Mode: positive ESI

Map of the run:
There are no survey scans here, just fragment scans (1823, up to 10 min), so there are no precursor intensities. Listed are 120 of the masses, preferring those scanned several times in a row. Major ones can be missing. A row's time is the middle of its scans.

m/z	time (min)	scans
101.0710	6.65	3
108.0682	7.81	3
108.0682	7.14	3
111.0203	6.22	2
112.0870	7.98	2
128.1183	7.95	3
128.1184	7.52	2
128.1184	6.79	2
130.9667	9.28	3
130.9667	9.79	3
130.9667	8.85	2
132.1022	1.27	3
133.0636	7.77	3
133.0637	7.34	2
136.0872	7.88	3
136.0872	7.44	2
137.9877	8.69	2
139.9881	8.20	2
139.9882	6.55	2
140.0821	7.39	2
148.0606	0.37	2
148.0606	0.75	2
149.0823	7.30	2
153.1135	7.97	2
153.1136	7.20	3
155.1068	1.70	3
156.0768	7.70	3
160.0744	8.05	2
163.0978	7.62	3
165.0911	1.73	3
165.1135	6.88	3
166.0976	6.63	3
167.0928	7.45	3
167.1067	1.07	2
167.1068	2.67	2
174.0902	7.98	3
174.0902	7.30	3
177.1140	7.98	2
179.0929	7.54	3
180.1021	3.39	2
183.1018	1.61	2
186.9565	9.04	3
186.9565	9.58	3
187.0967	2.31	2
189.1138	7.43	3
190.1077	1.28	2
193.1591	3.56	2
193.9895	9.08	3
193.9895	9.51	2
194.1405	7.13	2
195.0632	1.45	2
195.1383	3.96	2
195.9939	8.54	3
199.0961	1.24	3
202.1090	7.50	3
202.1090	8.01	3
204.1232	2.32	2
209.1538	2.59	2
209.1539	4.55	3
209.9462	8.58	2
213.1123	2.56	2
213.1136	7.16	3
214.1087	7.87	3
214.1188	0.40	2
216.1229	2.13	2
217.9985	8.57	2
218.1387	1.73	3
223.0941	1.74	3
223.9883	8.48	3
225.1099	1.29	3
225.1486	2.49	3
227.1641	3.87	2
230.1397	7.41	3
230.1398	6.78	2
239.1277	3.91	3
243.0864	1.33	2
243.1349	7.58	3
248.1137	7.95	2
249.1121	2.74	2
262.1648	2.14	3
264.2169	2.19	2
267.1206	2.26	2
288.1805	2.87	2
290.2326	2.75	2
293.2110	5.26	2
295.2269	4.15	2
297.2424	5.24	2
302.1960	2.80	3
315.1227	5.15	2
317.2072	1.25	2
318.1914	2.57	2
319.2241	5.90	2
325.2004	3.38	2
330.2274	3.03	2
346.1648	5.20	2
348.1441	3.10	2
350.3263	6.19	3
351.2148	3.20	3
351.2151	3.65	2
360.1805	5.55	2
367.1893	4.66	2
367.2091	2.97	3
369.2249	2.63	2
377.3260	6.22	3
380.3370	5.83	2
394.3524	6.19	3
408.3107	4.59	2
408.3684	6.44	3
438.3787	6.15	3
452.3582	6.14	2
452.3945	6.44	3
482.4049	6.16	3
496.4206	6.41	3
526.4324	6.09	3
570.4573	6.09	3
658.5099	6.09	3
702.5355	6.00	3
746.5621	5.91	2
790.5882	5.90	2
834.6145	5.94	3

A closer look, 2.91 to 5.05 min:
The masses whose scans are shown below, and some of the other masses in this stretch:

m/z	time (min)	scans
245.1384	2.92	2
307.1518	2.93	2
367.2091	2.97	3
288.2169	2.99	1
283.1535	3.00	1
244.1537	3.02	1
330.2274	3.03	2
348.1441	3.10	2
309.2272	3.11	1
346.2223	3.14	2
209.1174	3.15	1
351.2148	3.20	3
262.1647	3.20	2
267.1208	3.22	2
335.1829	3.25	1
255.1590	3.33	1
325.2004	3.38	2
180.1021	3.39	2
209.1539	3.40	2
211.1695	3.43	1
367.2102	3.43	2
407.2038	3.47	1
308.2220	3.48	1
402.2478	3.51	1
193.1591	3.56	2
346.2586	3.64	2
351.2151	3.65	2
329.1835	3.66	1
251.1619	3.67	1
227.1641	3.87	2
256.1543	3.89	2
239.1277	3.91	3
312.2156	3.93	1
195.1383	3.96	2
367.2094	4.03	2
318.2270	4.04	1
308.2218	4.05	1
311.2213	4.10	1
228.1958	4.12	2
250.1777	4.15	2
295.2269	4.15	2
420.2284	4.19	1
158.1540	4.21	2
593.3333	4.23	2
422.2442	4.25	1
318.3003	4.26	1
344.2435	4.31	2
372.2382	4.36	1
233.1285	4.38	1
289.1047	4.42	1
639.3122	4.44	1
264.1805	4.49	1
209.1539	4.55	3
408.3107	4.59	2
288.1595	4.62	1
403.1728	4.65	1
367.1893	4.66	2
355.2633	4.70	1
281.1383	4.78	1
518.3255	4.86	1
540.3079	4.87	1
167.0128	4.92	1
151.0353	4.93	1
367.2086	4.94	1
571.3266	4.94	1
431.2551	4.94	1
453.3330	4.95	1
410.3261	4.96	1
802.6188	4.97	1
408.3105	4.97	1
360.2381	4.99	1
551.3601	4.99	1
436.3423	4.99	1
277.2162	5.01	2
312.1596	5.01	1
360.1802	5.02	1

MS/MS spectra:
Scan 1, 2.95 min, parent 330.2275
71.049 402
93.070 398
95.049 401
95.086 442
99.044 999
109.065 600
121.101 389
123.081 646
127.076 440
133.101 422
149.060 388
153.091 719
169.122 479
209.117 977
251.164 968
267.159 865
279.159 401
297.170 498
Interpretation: Ion formula C17H32NO5+; adduct and structure open. Estimated probability 0.94.
Assigned peaks: 267.159: C15H23O4+; 251.164: C15H23O3+; 169.122: C10H17O2+ (C7H15NO3 lost); 153.091: C9H13O2+ (C8H19NO3 lost); 149.060: C9H9O2+; 133.101: C10H13+; 127.076: C7H11O2+; 123.081: C8H11O+; 121.101: C9H13+; 109.065: C7H9O+; 99.044: C5H7O2+; 95.086: C7H11+; 95.049: C6H7O+; 93.070: C7H9+; 71.049: C4H7O+

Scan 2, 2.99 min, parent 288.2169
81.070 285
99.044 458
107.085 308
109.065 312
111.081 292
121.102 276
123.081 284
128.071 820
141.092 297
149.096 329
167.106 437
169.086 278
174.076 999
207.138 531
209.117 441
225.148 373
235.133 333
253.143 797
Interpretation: Ion formula C15H30NO4+; adduct and structure open. Estimated probability 0.95.
Assigned peaks: 225.148: C13H21O3+; 207.138: C13H19O2+; 174.076: C7H12NO4+ (C8H18 lost); 149.096: C10H13O+; 141.092: C8H13O2+ (C7H17NO2 lost); 123.081: C8H11O+; 121.102: C9H13+; 111.081: C7H11O+ (C8H19NO3 lost); 109.065: C7H9O+; 107.085: C8H11+; 99.044: C5H7O2+ (C10H23NO2 lost); 81.070: C6H9+

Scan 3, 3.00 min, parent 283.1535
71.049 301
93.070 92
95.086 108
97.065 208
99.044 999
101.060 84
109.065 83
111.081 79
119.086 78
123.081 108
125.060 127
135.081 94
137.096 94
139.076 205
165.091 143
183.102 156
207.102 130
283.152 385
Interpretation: Ion formula C15H23O5+; adduct and structure open. Estimated probability 0.99.
Assigned peaks: 283.152: precursor; 207.102: C12H15O3+ (C3H8O2 lost); 183.102: C10H15O3+ (C5H8O2 lost); 165.091: C10H13O2+ (C5H10O3 lost); 139.076: C8H11O2+ (C7H12O3 lost); 137.096: C9H13O+ (C6H10O4 lost); 135.081: C9H11O+ (C6H12O4 lost); 125.060: C7H9O2+ (C8H14O3 lost); 123.081: C8H11O+ (C7H12O4 lost); 119.086: C9H11+ (C6H12O5 lost); 111.081: C7H11O+ (C8H12O4 lost); 109.065: C7H9O+ (C8H14O4 lost); 101.060: C5H9O2+ (C10H14O3 lost); 99.044: C5H7O2+ (C10H16O3 lost); 97.065: C6H9O+ (C9H14O4 lost); 95.086: C7H11+ (C8H12O5 lost); 93.070: C7H9+ (C8H14O5 lost); 71.049: C4H7O+

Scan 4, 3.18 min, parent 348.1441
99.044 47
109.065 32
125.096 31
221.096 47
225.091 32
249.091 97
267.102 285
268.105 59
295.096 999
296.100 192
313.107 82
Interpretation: Likely formula C18H18O6 ([M+NH4]+, ion C18H22NO6+). Estimated probability 0.97.
Possible structures for C18H18O6 [M+NH4]+ (probability): O=C(O)CCc1ccc(O)c(-c2cc(CCC(=O)O)ccc2O)c1 0.21; 2,2-bis(3-hydroxyphenyl)hexanedioic acid, O=C(O)CCCC(C(=O)O)(c1cccc(O)c1)c1cccc(O)c1 0.05; none of these 0.74
Assigned peaks: 313.107: C18H17O5+ (H2O + NH3 lost); 295.096: C18H15O4+ (2 H2O + NH3 lost); 267.102: C17H15O3+; 249.091: C17H13O2+; 221.096: C16H13O+; 99.044: C5H7O2+

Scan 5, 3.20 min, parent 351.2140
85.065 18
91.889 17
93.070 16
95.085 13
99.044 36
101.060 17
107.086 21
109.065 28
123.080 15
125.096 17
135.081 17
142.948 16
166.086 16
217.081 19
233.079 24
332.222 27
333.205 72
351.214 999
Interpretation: Likely formula C18H32O5 ([M+Na]+, ion C18H32NaO5+). Estimated probability 0.93.
Assigned peaks: 351.214: precursor; 333.205: C18H30NaO4+ (H2O lost); 135.081: C9H11O+; 125.096: C8H13O+; 123.080: C8H11O+; 109.065: C7H9O+; 107.086: C8H11+; 101.060: C5H9O2+; 99.044: C5H7O2+; 95.085: C7H11+; 93.070: C7H9+; 85.065: C5H9O+

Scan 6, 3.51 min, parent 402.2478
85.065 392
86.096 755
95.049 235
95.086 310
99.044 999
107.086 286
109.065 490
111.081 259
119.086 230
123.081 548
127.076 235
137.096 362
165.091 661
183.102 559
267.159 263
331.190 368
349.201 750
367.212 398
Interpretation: Ion formula C20H36NO7+; adduct and structure open. Estimated probability 1.00.
Assigned peaks: 367.212: C20H31O6+ (H2O + NH3 lost); 349.201: C20H29O5+ (2 H2O + NH3 lost); 331.190: C20H27O4+; 267.159: C15H23O4+ (C5H13NO3 lost); 183.102: C10H15O3+; 165.091: C10H13O2+; 137.096: C9H13O+; 127.076: C7H11O2+; 123.081: C8H11O+; 119.086: C9H11+; 111.081: C7H11O+; 109.065: C7H9O+; 107.086: C8H11+; 99.044: C5H7O2+; 95.086: C7H11+; 95.049: C6H7O+; 85.065: C5H9O+

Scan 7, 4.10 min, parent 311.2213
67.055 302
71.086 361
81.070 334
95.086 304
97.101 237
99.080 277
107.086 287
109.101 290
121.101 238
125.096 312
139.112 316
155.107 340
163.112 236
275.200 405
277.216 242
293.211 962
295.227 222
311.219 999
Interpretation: Level 3: related to FA 18:2;O, with +O -H2 (+13.9793 Da). (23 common, 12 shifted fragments) Formula C18H30O4, [M+H]+. The scaffold is a hypothesis.
Assigned peaks: 311.219: precursor; 293.211: C18H29O3+ (H2O lost); 275.200: C18H27O2+ (2 H2O lost); 163.112: C11H15O+ (C7H16O3 lost); 125.096: C8H13O+ (C10H18O3 lost); 121.101: C9H13+ (C9H18O4 lost); 109.101: C8H13+; 107.086: C8H11+; 99.080: C6H11O+; 97.101: C7H13+; 95.086: C7H11+; 81.070: C6H9+; 71.086: C5H11+; 67.055: C5H7+

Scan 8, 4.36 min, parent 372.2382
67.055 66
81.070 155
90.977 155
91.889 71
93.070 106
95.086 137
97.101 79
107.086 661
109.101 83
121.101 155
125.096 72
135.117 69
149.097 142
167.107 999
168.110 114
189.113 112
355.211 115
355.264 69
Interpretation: Likely formula C19H30O6 ([M+NH4]+, ion C19H34NO6+). Estimated probability 0.89.
Assigned peaks: 355.211: C19H31O6+ (NH3 lost); 189.113: C9H17O4+ (C10H17NO2 lost); 167.107: C10H15O2+; 149.097: C10H13O+; 135.117: C10H15+; 125.096: C8H13O+; 121.101: C9H13+; 109.101: C8H13+; 107.086: C8H11+; 97.101: C7H13+; 95.086: C7H11+; 93.070: C7H9+; 81.070: C6H9+; 67.055: C5H7+

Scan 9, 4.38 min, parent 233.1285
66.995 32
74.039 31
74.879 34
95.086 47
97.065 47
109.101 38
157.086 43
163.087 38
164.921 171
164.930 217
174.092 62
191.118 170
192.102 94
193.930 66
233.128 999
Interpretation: Ion formula probably C13H17N2O2+. This scan alone may not settle the call.

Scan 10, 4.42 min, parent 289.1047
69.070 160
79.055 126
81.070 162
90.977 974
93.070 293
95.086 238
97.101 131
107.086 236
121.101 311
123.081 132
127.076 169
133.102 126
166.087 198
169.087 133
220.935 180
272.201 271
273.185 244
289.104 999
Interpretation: By mass alone: 166.087 C9H12NO2+, 133.102 C10H13+, 127.076 C7H11O2+, 123.081 C8H11O+, 121.101 C9H13+, 107.086 C8H11+, 97.101 C7H13+, 95.086 C7H11+, 93.070 C7H9+, 81.070 C6H9+, 79.055 C6H7+, 69.070 C5H9+.

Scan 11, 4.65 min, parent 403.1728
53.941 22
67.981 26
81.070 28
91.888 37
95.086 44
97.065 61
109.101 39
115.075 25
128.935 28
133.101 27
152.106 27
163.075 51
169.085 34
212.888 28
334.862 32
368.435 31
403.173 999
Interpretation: Ion formula probably C20H28NaO7+. Estimated probability 0.80.
Assigned peaks: 403.173: precursor; 169.085: C9H13O3+; 163.075: C10H11O2+; 133.101: C10H13+; 115.075: C6H11O2+; 109.101: C8H13+; 97.065: C6H9O+; 95.086: C7H11+; 81.070: C6H9+

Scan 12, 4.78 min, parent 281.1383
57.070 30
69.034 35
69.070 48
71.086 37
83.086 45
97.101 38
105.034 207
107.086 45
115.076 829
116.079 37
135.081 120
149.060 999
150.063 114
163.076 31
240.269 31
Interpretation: Likely formula C15H20O5 ([M+H]+, ion C15H21O5+). Estimated probability 0.94. Class: Benzene and substituted derivatives.
Possible structures for C15H20O5 [M+H]+ (probability): 2-(2-butanoyloxyethoxy)ethyl benzoate, CCCC(=O)OCCOCCOC(=O)c1ccccc1 0.15; 2-[2-(2-methylpropanoyloxy)ethoxy]ethyl benzoate, CC(C)C(=O)OCCOCCOC(=O)c1ccccc1 0.11; none of these 0.74
Assigned peaks: 149.060: C9H9O2+ (C6H12O3 lost); 135.081: C9H11O+ (C6H10O4 lost); 115.076: C6H11O2+ (C9H10O3 lost); 107.086: C8H11+ (C7H10O5 lost); 105.034: C7H5O+ (C8H16O4 lost); 83.086: C6H11+ (C9H10O5 lost); 69.070: C5H9+

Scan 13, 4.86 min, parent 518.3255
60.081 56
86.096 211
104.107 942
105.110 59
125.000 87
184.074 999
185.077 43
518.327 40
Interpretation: [M+H]+ of LPC 18:3, C26H48NO7P (rule-based lipid annotation).
Assigned peaks: 518.327: precursor; 184.074: C5H15NO4P+; 125.000: C2H6O4P+; 104.107: C5H14NO+; 86.096: C5H12N+; 60.081: C3H10N+

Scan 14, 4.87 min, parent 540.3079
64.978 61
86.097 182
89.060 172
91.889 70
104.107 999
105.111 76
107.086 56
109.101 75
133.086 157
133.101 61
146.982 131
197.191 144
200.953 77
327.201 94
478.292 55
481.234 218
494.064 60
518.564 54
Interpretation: Elutes with scan 13, and together they fit one molecule, C26H48NO7P, as [M+H]+ there and [M+Na]+ here. A weak lead: LPC 18:3, C26H48NO7P, [M+Na]+. Another ion of the same compound would help confirm this. Estimated probability 0.68.
Assigned peaks: 481.234: C23H39NaO7P+ (C3H9N lost); 197.191: C13H25O+; 146.982: C2H5NaO4P+; 133.101: C10H13+; 109.101: C8H13+; 107.086: C8H11+; 104.107: C5H14NO+; 86.097: C5H12N+

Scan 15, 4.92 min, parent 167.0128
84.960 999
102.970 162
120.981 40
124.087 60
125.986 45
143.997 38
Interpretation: Likely inorganic or metal-containing ion. Estimated probability 0.80.

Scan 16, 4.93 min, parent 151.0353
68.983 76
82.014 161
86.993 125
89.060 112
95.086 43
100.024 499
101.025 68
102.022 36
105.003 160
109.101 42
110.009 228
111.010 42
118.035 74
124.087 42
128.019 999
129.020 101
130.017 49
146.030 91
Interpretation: Probably not a sample metabolite as such: magnesium adduct ion, MgC5H7N2O2+. Estimated probability 0.79.

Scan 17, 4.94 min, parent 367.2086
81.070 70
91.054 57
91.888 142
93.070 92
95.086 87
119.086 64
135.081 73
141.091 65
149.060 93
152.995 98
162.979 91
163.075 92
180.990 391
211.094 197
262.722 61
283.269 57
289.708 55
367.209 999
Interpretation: Ion formula probably C18H32NaO6+. This scan alone may not settle the call. Estimated probability 0.77.
Assigned peaks: 367.209: precursor; 211.094: C9H16NaO4+ (C9H16O2 lost); 163.075: C10H11O2+; 149.060: C9H9O2+; 141.091: C8H13O2+; 135.081: C9H11O+; 119.086: C9H11+; 95.086: C7H11+; 93.070: C7H9+; 91.054: C7H7+; 81.070: C6H9+

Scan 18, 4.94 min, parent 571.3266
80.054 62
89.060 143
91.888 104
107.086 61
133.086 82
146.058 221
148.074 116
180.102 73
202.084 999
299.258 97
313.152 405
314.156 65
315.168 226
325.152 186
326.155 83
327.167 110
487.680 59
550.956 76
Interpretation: By mass alone: 133.086 C6H13O3+, 107.086 C8H11+, 89.060 C4H9O2+.

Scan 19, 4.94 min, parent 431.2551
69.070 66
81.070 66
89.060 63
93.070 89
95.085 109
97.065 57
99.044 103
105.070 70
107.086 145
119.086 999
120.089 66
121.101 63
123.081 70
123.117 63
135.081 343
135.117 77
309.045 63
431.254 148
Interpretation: [M+K]+ of C24H40O4; a weak lead is ChenoDeoxyCholic acid, CC(CCC(=O)O)C1CCC2C3C(O)CC4CC(O)CCC4(C)C3CCC12C or something close to it. Another ion of the same compound would help confirm this. Estimated probability 0.64.
Assigned peaks: 431.254: precursor; 135.117: C10H15+; 135.081: C9H11O+; 123.117: C9H15+; 123.081: C8H11O+; 121.101: C9H13+; 119.086: C9H11+; 107.086: C8H11+; 105.070: C8H9+; 99.044: C5H7O2+; 97.065: C6H9O+; 95.085: C7H11+; 93.070: C7H9+; 81.070: C6H9+; 69.070: C5H9+

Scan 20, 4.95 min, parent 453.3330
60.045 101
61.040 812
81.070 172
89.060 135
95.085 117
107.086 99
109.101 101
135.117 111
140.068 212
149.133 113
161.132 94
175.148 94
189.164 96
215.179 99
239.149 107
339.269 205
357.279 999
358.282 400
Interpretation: By mass alone: 161.132 C12H17+, 149.133 C11H17+, 135.117 C10H15+, 109.101 C8H13+, 107.086 C8H11+, 95.085 C7H11+, 89.060 C4H9O2+, 81.070 C6H9+, 60.045 C2H6NO+. Tentative formulas, best first: C25H45N2O5+ 0.31.

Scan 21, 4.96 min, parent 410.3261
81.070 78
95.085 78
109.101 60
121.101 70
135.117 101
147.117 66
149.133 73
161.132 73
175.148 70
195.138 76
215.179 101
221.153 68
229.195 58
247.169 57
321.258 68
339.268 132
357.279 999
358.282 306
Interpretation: Elutes with scan 19, and together they fit one molecule, C24H40O4, as [M+K]+ there and [M+NH4]+ here. Going by this scan only: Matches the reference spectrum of Deoxycholic acid. Formula C24H40O4, ion [M+NH4]+, structure CC(CCC(=O)O)C1CCC2C3CCC4CC(O)CCC4(C)C3CC(O)C12C. The spectrum does not separate it from ChenoDeoxyCholic acid (CC(CCC(=O)O)C1CCC2C3C(O)CC4CC(O)CCC4(C)C3CCC12C).
Assigned peaks: 357.279: C24H37O2+ (2 H2O + NH3 lost); 339.268: C24H35O+; 321.258: C24H33+; 221.153: C14H21O2+ (C10H23NO2 lost); 215.179: C16H23+; 195.138: C12H19O2+; 175.148: C13H19+; 161.132: C12H17+; 149.133: C11H17+; 147.117: C11H15+; 135.117: C10H15+; 121.101: C9H13+; 109.101: C8H13+; 95.085: C7H11+; 81.070: C6H9+

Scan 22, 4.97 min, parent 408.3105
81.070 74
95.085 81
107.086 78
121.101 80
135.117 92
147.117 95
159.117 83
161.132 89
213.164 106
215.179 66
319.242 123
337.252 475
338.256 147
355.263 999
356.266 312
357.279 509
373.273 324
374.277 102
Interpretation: [M+NH4]+ of C24H38O4; a weak lead is 7alpha-hydroxy-3-oxo-5beta-cholan-24-oate, CC(CCC(=O)O)C1CCC2C3C(O)CC4CC(=O)CCC4(C)C3CCC12C or something close to it. Estimated probability 0.69.
Possible structures for C24H38O4 [M+NH4]+ (probability): 7alpha-hydroxy-3-oxo-5beta-cholan-24-oate, CC(CCC(=O)O)C1CCC2C3C(O)CC4CC(=O)CCC4(C)C3CCC12C 0.42; 12alpha-hydroxy-3-oxo-5beta-cholan-24-oate, CC(CCC(=O)O)C1CCC2C3CCC4CC(=O)CCC4(C)C3CC(O)C12C 0.24; 3beta-Hydroxy-11-oxo-5beta-cholan-24-oic Acid, CC(CCC(=O)O)C1CCC2C3CCC4CC(O)CCC4(C)C3C(=O)CC12C 0.06; CC(CCC(=O)O)C1CCC2C3CC(=O)C4CC(O)CCC4(C)C3CCC12C 0.05; none of these 0.23
Assigned peaks: 373.273: C24H37O3+ (H2O + NH3 lost); 355.263: C24H35O2+ (2 H2O + NH3 lost); 337.252: C24H33O+; 319.242: C24H31+; 215.179: C16H23+ (C8H19NO4 lost); 213.164: C16H21+; 161.132: C12H17+; 159.117: C12H15+; 147.117: C11H15+; 135.117: C10H15+; 121.101: C9H13+; 107.086: C8H11+; 95.085: C7H11+; 81.070: C6H9+

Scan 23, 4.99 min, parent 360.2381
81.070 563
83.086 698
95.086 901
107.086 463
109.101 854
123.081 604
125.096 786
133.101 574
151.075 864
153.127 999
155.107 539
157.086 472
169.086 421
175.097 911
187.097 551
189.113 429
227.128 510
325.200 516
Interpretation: Likely formula C18H30O6 ([M+NH4]+, ion C18H34NO6+). Estimated probability 0.88.
Assigned peaks: 325.200: C18H29O5+ (H2O + NH3 lost); 227.128: C12H19O4+ (C6H15NO2 lost); 189.113: C9H17O4+ (C9H17NO2 lost); 187.097: C9H15O4+ (C9H19NO2 lost); 175.097: C8H15O4+ (C10H19NO2 lost); 169.086: C9H13O3+ (C9H21NO3 lost); 157.086: C8H13O3+; 155.107: C9H15O2+; 153.127: C10H17O+; 151.075: C9H11O2+; 133.101: C10H13+; 125.096: C8H13O+; 123.081: C8H11O+; 109.101: C8H13+; 107.086: C8H11+; 95.086: C7H11+; 83.086: C6H11+; 81.070: C6H9+

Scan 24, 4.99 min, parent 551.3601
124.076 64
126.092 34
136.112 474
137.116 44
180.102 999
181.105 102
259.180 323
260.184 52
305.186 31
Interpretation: By mass alone: 136.112 C9H14N+, 124.076 C7H10NO+.

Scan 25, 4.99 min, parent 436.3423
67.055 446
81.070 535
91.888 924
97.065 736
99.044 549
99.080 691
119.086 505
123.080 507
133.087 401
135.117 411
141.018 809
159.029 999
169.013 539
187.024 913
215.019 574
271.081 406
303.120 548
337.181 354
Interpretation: Ion formula probably C26H46NO4+. Estimated probability 0.68.
Possible structures for C26H42O4 [M+NH4]+ (probability): Maxacalcitol, C=C1C(=CC=C2CCCC3(C)C2CCC3C(C)OCCC(C)(C)O)CC(O)CC1O 0.25; none of these 0.75
Assigned peaks: 141.018: C6H5O4+; 135.117: C10H15+; 123.080: C8H11O+; 119.086: C9H11+; 99.080: C6H11O+; 99.044: C5H7O2+; 97.065: C6H9O+; 81.070: C6H9+; 67.055: C5H7+

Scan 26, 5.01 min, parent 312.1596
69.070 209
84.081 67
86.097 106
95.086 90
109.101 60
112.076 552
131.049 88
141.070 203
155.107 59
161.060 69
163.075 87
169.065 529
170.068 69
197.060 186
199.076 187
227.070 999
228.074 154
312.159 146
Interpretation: [M+H]+ of C19H21NO3; best candidate, uncertain: Piperettine, O=C(C=CC=CC=Cc1ccc2c(c1)OCO2)N1CCCCC1. Estimated probability 0.54. Class: Benzodioxoles.
Possible structures for C19H21NO3 [M+H]+ (probability): Piperettine, O=C(C=CC=CC=Cc1ccc2c(c1)OCO2)N1CCCCC1 0.54; none of these 0.46
Assigned peaks: 312.159: precursor; 227.070: C14H11O3+ (C5H11N lost); 199.076: C13H11O2+ (C6H11NO lost); 197.060: C13H9O2+ (C6H13NO lost); 169.065: C12H9O+ (C7H13NO2 lost); 163.075: C10H11O2+ (C9H11NO lost); 161.060: C10H9O2+ (C9H13NO lost); 155.107: C9H15O2+ (C10H7NO lost); 141.070: C11H9+ (C8H13NO3 lost); 131.049: C9H7O+ (C10H15NO2 lost); 112.076: C6H10NO+; 109.101: C8H13+; 95.086: C7H11+; 86.097: C5H12N+; 84.081: C5H10N+; 69.070: C5H9+

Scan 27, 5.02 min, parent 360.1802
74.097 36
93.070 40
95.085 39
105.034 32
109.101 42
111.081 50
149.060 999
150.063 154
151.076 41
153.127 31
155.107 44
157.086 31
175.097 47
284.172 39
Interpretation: Ion formula probably C20H26NO5+. Estimated probability 0.68.
Assigned peaks: 175.097: C8H15O4+ (C12H11NO lost); 155.107: C9H15O2+; 151.076: C9H11O2+; 149.060: C9H9O2+; 111.081: C7H11O+; 109.101: C8H13+

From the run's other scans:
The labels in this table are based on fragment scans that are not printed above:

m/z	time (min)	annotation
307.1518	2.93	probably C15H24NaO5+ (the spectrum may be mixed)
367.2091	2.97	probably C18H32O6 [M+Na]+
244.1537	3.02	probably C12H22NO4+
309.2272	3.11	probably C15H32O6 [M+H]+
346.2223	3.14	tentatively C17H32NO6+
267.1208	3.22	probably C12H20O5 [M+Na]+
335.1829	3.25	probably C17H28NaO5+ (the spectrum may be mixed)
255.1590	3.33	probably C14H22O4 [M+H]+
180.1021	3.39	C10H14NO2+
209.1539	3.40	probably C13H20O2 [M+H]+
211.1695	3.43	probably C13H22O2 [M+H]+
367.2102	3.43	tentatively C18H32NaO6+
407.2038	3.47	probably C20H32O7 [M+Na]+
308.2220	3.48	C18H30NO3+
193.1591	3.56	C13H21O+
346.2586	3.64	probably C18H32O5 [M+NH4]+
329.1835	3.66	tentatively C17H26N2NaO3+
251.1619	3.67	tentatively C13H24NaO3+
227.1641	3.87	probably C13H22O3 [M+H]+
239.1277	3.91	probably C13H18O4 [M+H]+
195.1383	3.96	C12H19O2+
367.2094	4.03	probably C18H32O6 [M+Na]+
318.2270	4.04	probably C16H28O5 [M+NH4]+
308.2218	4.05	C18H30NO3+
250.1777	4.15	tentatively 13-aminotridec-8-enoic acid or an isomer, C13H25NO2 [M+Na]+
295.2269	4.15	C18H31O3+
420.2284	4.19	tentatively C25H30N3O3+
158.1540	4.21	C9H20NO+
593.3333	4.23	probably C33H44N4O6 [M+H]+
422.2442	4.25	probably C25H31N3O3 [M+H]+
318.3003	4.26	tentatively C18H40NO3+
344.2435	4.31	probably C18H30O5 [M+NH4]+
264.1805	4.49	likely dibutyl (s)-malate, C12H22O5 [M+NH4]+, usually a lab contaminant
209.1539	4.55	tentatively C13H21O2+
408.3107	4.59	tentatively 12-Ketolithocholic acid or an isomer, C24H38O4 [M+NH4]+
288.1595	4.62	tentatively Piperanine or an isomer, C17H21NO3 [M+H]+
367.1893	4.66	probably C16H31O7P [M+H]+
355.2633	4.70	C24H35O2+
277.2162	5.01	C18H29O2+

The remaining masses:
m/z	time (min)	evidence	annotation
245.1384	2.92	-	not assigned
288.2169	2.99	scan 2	C15H30NO4+
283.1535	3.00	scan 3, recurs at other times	C15H23O5+ (perhaps background, or a peak's tail)
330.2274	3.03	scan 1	C17H32NO5+
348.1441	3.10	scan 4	probably C18H18O6 [M+NH4]+
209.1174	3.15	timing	probably [M+H-2H2O]+ of the molecule that gives 267.1208 (C12H20O5)
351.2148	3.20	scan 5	probably C18H32O5 [M+Na]+
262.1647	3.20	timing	probably [M+NH4]+ of the molecule that gives 267.1208 (C12H20O5)
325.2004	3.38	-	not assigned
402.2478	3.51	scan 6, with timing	probably [M+NH4]+ of the molecule that gives 407.2038 (C20H32O7)
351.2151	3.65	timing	probably [M+Na]+ of the molecule that gives 346.2586 (C18H32O5)
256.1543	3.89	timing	probably [M+NH4]+ of the molecule that gives 239.1277 (C13H18O4)
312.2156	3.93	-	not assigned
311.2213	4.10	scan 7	probably C18H30O4 [M+H]+
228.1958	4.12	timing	probably [M+H]+ of the molecule that gives 250.1777 (tentatively 13-aminotridec-8-enoic acid or an isomer)
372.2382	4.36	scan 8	probably C19H30O6 [M+NH4]+
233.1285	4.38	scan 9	tentatively C13H17N2O2+
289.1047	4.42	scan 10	not assigned
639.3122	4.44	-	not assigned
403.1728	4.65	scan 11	tentatively C20H28NaO7+
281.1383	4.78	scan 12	probably C15H20O5 [M+H]+
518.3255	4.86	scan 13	LPC 18:3, C26H48NO7P [M+H]+
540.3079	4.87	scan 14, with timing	probably [M+Na]+ of the molecule that gives 518.3255 (LPC 18:3)
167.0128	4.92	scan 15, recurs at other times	probably an inorganic or metal-containing ion (perhaps background, or a peak's tail)
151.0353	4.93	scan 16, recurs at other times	probably a magnesium adduct ion (perhaps background, or a peak's tail)
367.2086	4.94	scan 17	tentatively C18H32NaO6+
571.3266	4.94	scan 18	not assigned
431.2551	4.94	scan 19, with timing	tentatively ChenoDeoxyCholic acid or an isomer, C24H40O4 [M+K]+, though it may just be [M+K]+ of the molecule that gives 410.3261 (putatively Deoxycholic acid or an isomer)
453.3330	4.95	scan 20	not assigned
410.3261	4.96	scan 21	putatively Deoxycholic acid or an isomer, C24H40O4 [M+NH4]+
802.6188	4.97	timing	probably [2M+NH4]+ of the molecule that gives 410.3261 (putatively Deoxycholic acid or an isomer)
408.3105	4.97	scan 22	tentatively 7alpha-hydroxy-3-oxo-5beta-cholan-24-oate or an isomer, C24H38O4 [M+NH4]+
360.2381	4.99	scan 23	probably C18H30O6 [M+NH4]+
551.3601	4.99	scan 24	not assigned
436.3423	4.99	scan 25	tentatively C26H46NO4+
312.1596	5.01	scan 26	tentatively Piperettine, C19H21NO3 [M+H]+
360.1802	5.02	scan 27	tentatively C20H26NO5+

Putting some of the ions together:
- At 3.22 min, 3 masses probably come from one molecule, C12H20O5: 267.1208 [M+Na]+, 262.1647 [M+NH4]+ and 209.1174 [M+H-2H2O]+.
- At 3.47 min, 2 masses probably come from one molecule, C20H32O7: 407.2038 [M+Na]+ and 402.2478 [M+NH4]+.
- At 3.64 min, 2 masses probably come from one molecule, C18H32O5: 346.2586 [M+NH4]+ and 351.2151 [M+Na]+.
- At 3.91 min, 2 masses probably come from one molecule, C13H18O4: 239.1277 [M+H]+ and 256.1543 [M+NH4]+.
- At 4.15 min, 2 masses probably come from one molecule, tentatively 13-aminotridec-8-enoic acid or an isomer (C13H25NO2): 250.1777 [M+Na]+ and 228.1958 [M+H]+.
- At 4.86 min, 2 masses probably come from one molecule, LPC 18:3 (C26H48NO7P): 518.3255 [M+H]+ and 540.3079 [M+Na]+.
- At 4.96 min, 2 masses probably come from one molecule, putatively Deoxycholic acid or an isomer (C24H40O4): 410.3261 [M+NH4]+ and 802.6188 [2M+NH4]+.